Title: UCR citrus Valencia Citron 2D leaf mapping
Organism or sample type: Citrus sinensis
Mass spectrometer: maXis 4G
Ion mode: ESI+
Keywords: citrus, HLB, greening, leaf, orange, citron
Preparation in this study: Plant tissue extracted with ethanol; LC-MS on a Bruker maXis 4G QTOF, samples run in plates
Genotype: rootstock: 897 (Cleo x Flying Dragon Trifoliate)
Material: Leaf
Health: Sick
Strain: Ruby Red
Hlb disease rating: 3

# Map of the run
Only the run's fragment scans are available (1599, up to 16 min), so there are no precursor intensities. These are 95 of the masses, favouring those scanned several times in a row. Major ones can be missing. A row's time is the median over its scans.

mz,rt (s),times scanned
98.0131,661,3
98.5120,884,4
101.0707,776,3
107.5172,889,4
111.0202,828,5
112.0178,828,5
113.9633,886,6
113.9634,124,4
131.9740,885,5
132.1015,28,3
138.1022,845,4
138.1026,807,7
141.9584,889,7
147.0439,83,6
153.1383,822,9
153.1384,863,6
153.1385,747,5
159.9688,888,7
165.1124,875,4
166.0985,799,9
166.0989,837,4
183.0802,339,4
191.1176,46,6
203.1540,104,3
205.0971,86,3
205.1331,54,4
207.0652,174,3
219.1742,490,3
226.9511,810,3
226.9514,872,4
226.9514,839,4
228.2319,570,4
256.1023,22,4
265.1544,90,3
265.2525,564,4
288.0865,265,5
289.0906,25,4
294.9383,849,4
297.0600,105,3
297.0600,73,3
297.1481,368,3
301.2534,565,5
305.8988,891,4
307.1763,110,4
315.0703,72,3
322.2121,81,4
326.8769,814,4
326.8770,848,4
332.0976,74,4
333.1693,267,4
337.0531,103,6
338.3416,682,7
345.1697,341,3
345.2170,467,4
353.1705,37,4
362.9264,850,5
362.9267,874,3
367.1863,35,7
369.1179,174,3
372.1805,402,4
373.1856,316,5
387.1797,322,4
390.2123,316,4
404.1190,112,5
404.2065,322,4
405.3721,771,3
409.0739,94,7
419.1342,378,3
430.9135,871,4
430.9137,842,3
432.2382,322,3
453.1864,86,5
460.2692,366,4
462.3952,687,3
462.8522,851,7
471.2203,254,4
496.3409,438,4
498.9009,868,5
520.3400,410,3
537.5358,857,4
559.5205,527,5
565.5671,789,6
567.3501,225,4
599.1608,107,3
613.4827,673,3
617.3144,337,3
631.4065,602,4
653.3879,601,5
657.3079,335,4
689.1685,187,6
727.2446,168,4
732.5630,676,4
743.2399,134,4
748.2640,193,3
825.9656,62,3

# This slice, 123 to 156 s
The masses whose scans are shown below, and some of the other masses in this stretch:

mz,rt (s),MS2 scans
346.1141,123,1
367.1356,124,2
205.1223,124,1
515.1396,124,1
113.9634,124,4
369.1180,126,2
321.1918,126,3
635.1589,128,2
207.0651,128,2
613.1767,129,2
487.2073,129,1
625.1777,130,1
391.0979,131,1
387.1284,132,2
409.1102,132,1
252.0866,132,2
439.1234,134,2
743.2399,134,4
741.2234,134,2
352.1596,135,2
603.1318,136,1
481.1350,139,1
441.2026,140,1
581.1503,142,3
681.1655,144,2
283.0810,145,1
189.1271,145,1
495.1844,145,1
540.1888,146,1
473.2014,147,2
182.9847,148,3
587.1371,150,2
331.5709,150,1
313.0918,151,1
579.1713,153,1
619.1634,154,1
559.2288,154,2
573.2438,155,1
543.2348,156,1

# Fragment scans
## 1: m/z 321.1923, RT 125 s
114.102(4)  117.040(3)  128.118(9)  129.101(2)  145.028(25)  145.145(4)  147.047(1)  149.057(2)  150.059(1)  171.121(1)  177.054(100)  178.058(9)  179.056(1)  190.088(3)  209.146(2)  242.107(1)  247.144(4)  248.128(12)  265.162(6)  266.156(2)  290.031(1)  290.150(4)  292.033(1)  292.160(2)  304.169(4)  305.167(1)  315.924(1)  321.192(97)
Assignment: C16H25N4O3+; most likely C16H24N4O3 as [M+H]+. No structure assigned. (p = 0.96). Class: Cinnamic acids and derivatives.
Assigned peaks:
m/z 128.118 C6H14N3+
m/z 145.028 C9H5O2+
m/z 177.054 C10H9O3+
m/z 248.128 C14H18NO3+
m/z 290.150 C15H20N3O3+
m/z 321.192 C16H25N4O3+ (precursor)
Ranked candidates for C16H24N4O3 [M+H]+:
20% CN=C(N)NCCCCNC(=O)C=Cc1ccc(O)c(OC)c1 (in silico)
80% other

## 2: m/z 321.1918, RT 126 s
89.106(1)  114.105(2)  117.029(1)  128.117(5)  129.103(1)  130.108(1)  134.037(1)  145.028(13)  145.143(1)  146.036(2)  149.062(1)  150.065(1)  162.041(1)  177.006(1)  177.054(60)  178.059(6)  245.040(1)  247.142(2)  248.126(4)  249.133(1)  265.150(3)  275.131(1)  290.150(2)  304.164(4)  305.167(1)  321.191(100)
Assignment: C16H25N4O3+; most likely C16H24N4O3 as [M+H]+. No structure assigned. (p = 0.98). Class: Cinnamic acids and derivatives.
Assigned peaks:
m/z 128.117 C6H14N3+
m/z 145.028 C9H5O2+
m/z 177.054 C10H9O3+
m/z 304.164 C16H22N3O3+
m/z 321.191 C16H25N4O3+ (precursor)
Ranked candidates for C16H24N4O3 [M+H]+:
20% CN=C(N)NCCCCNC(=O)C=Cc1ccc(O)c(OC)c1 (in silico)
80% other

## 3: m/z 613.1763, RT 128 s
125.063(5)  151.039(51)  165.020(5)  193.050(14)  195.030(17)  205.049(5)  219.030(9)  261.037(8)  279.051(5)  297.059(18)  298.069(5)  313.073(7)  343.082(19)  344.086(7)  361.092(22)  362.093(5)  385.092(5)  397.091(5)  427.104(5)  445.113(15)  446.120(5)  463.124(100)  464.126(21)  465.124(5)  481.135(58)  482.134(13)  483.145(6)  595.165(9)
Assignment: C27H33O16+; most likely C27H32O16 as [M+H]+. No structure assigned. (p = 0.99).
Assigned peaks:
m/z 151.039 C8H7O3+
m/z 193.050 C10H9O4+
m/z 205.049 C11H9O4+
m/z 343.082 C18H15O7+
m/z 361.092 C18H17O8+
m/z 385.092 C20H17O8+
m/z 445.113 C22H21O10+
m/z 463.124 C22H23O11+
m/z 465.124 C18H25O14+
m/z 595.165 C27H31O15+

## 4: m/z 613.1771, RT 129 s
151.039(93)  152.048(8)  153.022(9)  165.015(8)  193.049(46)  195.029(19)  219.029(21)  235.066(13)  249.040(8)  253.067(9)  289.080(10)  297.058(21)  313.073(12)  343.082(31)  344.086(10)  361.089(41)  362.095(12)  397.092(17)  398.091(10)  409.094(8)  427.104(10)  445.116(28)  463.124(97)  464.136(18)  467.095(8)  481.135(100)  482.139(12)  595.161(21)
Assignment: C27H33O16+; most likely C27H32O16 as [M+H]+. No structure assigned. (p = 0.95).
Assigned peaks:
m/z 151.039 C8H7O3+
m/z 193.049 C10H9O4+
m/z 195.029 C9H7O5+
m/z 219.029 C11H7O5+
m/z 249.040 C12H9O6+
m/z 463.124 C22H23O11+
m/z 467.095 C24H19O10+
m/z 481.135 C22H25O12+

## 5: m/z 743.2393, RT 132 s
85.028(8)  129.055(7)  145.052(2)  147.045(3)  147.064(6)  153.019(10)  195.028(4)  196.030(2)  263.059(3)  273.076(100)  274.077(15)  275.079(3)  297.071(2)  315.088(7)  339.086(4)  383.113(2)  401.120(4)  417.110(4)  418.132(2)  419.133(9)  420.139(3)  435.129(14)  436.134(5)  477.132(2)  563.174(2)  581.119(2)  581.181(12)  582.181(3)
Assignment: C33H43O19+; most likely C33H42O19 as [M+H]+. No structure assigned. (p = 0.99). Class: Flavonoids.
Assigned peaks:
m/z 85.028 C4H5O2+
m/z 129.055 C6H9O3+
m/z 147.064 C6H11O4+
m/z 195.028 C9H7O5+
m/z 273.076 C15H13O5+
m/z 339.086 C19H15O6+
m/z 419.133 C21H23O9+
m/z 435.129 C21H23O10+

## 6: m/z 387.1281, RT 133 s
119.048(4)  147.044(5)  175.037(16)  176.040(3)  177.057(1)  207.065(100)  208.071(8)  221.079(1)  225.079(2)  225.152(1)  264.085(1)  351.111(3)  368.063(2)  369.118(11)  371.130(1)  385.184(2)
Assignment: Ion formula C17H23O10+; adduct and structure open. Another ion of the same compound would help confirm this. (p = 0.97).
Assigned peaks:
m/z 147.044 C9H7O2+
m/z 207.065 C11H11O4+
m/z 369.118 C17H21O9+

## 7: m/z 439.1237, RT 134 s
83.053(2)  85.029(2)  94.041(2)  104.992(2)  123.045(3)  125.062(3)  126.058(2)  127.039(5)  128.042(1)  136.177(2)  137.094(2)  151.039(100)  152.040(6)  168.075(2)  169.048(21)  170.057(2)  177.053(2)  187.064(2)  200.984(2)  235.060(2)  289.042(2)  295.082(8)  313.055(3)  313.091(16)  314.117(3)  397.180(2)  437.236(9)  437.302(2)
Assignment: C20H23O11+; most likely C20H22O11 as [M+H]+. No structure assigned. (p = 0.96). Class: Tannins.
Assigned peaks:
m/z 127.039 C6H7O3+
m/z 151.039 C8H7O3+
m/z 313.091 C14H17O8+
Ranked candidates for C20H22O11 [M+H]+:
24% COc1cc(C(=O)OCC2OC(Oc3cc(O)cc(O)c3)C(O)C(O)C2O)ccc1O
15% COc1cc(C(=O)OCC2OC(Oc3c(C)occc3=O)C(O)C(O)C2O)ccc1O (in silico)
61% other

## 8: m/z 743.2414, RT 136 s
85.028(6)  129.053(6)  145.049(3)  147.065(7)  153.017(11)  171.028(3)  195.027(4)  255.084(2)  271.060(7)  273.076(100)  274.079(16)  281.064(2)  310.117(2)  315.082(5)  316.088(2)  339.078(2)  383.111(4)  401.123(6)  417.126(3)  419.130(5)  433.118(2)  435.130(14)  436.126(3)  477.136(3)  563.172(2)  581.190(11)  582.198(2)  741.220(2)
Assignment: C33H43O19+; most likely C33H42O19 as [M+H]+. No structure assigned. (p = 0.97). Class: Flavonoids.
Assigned peaks:
m/z 85.028 C4H5O2+
m/z 147.065 C6H11O4+
m/z 271.060 C15H11O5+
m/z 273.076 C15H13O5+
m/z 401.123 C21H21O8+

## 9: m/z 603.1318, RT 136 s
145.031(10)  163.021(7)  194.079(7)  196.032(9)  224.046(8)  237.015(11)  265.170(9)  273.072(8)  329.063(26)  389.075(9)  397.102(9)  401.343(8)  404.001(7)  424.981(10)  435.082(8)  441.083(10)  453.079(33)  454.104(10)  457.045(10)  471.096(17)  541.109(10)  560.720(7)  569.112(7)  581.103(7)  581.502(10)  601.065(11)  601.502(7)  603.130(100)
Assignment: Ion formula probably C26H28NaO15+. Another ion of the same compound would help confirm this.

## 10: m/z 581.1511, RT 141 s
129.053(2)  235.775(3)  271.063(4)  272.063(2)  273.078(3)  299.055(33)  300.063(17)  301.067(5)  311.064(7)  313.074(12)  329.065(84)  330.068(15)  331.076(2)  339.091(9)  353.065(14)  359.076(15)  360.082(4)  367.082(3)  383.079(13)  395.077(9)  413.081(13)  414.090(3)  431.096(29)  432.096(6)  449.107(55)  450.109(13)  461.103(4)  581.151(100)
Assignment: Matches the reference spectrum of 2''-O-beta-D-Xylopyranosylorientin. Formula C26H28O15, ion [M+H]+, structure O=c1cc(-c2ccc(O)c(O)c2)oc2c(C3OC(CO)C(O)C(O)C3OC3OCC(O)C(O)C3O)c(O)cc(O)c12. A positional isomer or stereoisomer could give the same spectrum.
Assigned peaks:
m/z 299.055 C16H11O6+
m/z 300.063 C16H12O6+•
m/z 329.065 C17H13O7+
m/z 353.065 C19H13O7+
m/z 359.076 C18H15O8+
m/z 431.096 C21H19O10+
m/z 449.107 C21H21O11+
m/z 581.151 C26H29O15+ (precursor)

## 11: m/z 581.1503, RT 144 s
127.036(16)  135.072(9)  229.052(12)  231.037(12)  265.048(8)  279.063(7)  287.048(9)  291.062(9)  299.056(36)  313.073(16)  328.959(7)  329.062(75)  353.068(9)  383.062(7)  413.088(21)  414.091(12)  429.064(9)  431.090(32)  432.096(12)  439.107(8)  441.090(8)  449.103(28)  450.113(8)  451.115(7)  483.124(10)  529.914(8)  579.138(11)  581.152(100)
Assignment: Ion formula C26H29O15+; adduct and structure open.

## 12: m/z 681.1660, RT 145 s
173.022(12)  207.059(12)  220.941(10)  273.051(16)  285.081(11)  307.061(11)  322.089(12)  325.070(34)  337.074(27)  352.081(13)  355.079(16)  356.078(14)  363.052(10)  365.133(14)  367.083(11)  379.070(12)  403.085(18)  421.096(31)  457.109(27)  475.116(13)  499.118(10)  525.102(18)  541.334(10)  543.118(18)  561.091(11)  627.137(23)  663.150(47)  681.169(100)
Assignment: Ion formula C30H33O18+; adduct and structure open. This scan alone may not settle the call.

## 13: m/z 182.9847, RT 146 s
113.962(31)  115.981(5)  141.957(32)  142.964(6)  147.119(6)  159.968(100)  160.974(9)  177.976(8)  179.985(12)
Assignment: Likely inorganic or metal-containing ion. (p = 0.80)

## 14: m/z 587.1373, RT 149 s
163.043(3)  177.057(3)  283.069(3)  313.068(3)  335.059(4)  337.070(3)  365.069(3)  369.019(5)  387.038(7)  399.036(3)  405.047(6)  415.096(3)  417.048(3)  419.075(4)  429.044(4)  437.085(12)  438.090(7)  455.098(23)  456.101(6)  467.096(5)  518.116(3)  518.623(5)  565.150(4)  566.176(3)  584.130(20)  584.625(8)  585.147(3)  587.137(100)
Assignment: C26H28NaO14+; most likely C26H28O14 as [M+Na]+. No structure assigned.

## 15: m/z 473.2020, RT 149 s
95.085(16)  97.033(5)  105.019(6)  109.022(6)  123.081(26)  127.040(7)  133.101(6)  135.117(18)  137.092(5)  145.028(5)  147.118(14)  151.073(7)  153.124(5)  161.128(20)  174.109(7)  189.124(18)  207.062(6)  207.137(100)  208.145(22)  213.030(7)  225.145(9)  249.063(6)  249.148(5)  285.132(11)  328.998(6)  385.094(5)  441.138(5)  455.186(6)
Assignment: Ion formula C22H33O11+; adduct and structure open. (p = 0.98).
Assigned peaks:
m/z 95.085 C7H11+
m/z 105.019 C3H5O4+
m/z 123.081 C8H11O+
m/z 133.101 C10H13+
m/z 135.117 C10H15+
m/z 145.028 C9H5O2+
m/z 207.137 C13H19O2+
m/z 208.145 C13H20O2+•
m/z 249.148 C15H21O3+
m/z 285.132 C14H21O6+

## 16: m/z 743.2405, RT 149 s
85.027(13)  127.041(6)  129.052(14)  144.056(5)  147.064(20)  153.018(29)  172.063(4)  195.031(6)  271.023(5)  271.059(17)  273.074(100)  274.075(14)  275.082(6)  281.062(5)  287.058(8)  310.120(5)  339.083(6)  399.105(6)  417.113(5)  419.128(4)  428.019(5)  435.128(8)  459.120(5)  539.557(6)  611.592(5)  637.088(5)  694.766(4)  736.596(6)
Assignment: C33H43O19+; most likely C33H42O19 as [M+H]+. No structure assigned. (p = 0.82). Class: Flavonoids.
Assigned peaks:
m/z 85.027 C4H5O2+
m/z 153.018 C7H5O4+
m/z 271.059 C15H11O5+
m/z 273.074 C15H13O5+
m/z 435.128 C21H23O10+
m/z 459.120 C12H27O18+

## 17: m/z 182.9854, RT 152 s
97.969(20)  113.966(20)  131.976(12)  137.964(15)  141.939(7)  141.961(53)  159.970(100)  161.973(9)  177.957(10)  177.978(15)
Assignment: Likely inorganic or metal-containing ion. (p = 0.80)

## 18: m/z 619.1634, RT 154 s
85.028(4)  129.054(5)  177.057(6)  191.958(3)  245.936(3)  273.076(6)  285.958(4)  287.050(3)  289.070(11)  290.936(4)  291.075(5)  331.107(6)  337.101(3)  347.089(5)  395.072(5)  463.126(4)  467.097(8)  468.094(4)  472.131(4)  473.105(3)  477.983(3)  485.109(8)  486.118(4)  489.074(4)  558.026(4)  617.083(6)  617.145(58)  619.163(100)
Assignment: Ion formula probably C27H32NaO15+. Another ion of the same compound would help confirm this.

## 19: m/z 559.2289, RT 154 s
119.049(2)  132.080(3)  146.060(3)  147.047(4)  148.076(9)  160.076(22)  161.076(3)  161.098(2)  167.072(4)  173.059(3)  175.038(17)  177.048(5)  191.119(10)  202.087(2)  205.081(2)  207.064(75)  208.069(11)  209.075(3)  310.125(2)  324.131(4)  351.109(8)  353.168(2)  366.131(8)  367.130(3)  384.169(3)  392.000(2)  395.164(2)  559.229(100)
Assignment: C28H35N2O10+; most likely C28H34N2O10 as [M+H]+. No structure assigned. (p = 0.78).
Assigned peaks:
m/z 132.080 C9H10N+
m/z 148.076 C9H10NO+
m/z 173.059 C11H9O2+
m/z 175.038 C10H7O3+
m/z 191.119 C11H15N2O+
m/z 207.064 C11H11O4+
m/z 351.109 C20H17NO5+•
m/z 366.131 C18H22O8+•
m/z 559.229 C28H35N2O10+ (precursor)
Ranked candidates for C28H34N2O10 [M+H]+:
16% CNCCc1c[nH]c2ccc(OC3OC(COC(=O)C=Cc4cc(OC)c(O)c(OC)c4)C(O)C(O)C3O)cc12 (in silico)
84% other

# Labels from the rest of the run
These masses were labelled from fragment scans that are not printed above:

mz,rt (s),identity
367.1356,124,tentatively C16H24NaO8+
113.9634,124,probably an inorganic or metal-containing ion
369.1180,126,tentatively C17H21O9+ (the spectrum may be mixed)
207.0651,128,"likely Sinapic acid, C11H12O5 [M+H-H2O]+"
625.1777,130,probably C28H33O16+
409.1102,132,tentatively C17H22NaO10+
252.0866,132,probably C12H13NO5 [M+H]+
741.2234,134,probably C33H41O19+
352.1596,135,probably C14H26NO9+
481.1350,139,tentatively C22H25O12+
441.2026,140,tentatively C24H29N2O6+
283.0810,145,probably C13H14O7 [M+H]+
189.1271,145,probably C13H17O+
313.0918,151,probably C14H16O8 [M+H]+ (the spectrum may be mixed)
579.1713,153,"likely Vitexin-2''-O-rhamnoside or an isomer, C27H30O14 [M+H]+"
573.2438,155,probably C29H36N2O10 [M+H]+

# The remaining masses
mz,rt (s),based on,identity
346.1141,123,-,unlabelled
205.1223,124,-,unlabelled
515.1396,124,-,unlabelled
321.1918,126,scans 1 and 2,probably C16H24N4O3 [M+H]+
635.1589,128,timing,probably [M+Na]+ of the molecule that gives 613.1767 (C27H32O16)
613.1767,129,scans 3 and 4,probably C27H32O16 [M+H]+
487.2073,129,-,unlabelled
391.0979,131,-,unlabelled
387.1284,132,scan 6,probably C17H23O10+
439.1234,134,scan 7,probably C20H22O11 [M+H]+
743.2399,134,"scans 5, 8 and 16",probably C33H42O19 [M+H]+
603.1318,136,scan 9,tentatively C26H28NaO15+
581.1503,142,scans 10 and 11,"putatively 2''-O-beta-D-Xylopyranosylorientin or an isomer, C26H28O15 [M+H]+"
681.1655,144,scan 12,probably C30H33O18+
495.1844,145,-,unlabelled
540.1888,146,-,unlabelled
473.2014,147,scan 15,C22H33O11+
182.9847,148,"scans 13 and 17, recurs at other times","probably an inorganic or metal-containing ion (perhaps background, or a peak's tail)"
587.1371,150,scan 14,probably C26H28O14 [M+Na]+
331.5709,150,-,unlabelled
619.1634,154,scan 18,tentatively C27H32NaO15+
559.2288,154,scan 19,probably C28H34N2O10 [M+H]+
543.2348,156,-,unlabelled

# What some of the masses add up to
- At 129 s, 2 masses probably come from one molecule, C27H32O16: 613.1767 [M+H]+ and 635.1589 [M+Na]+.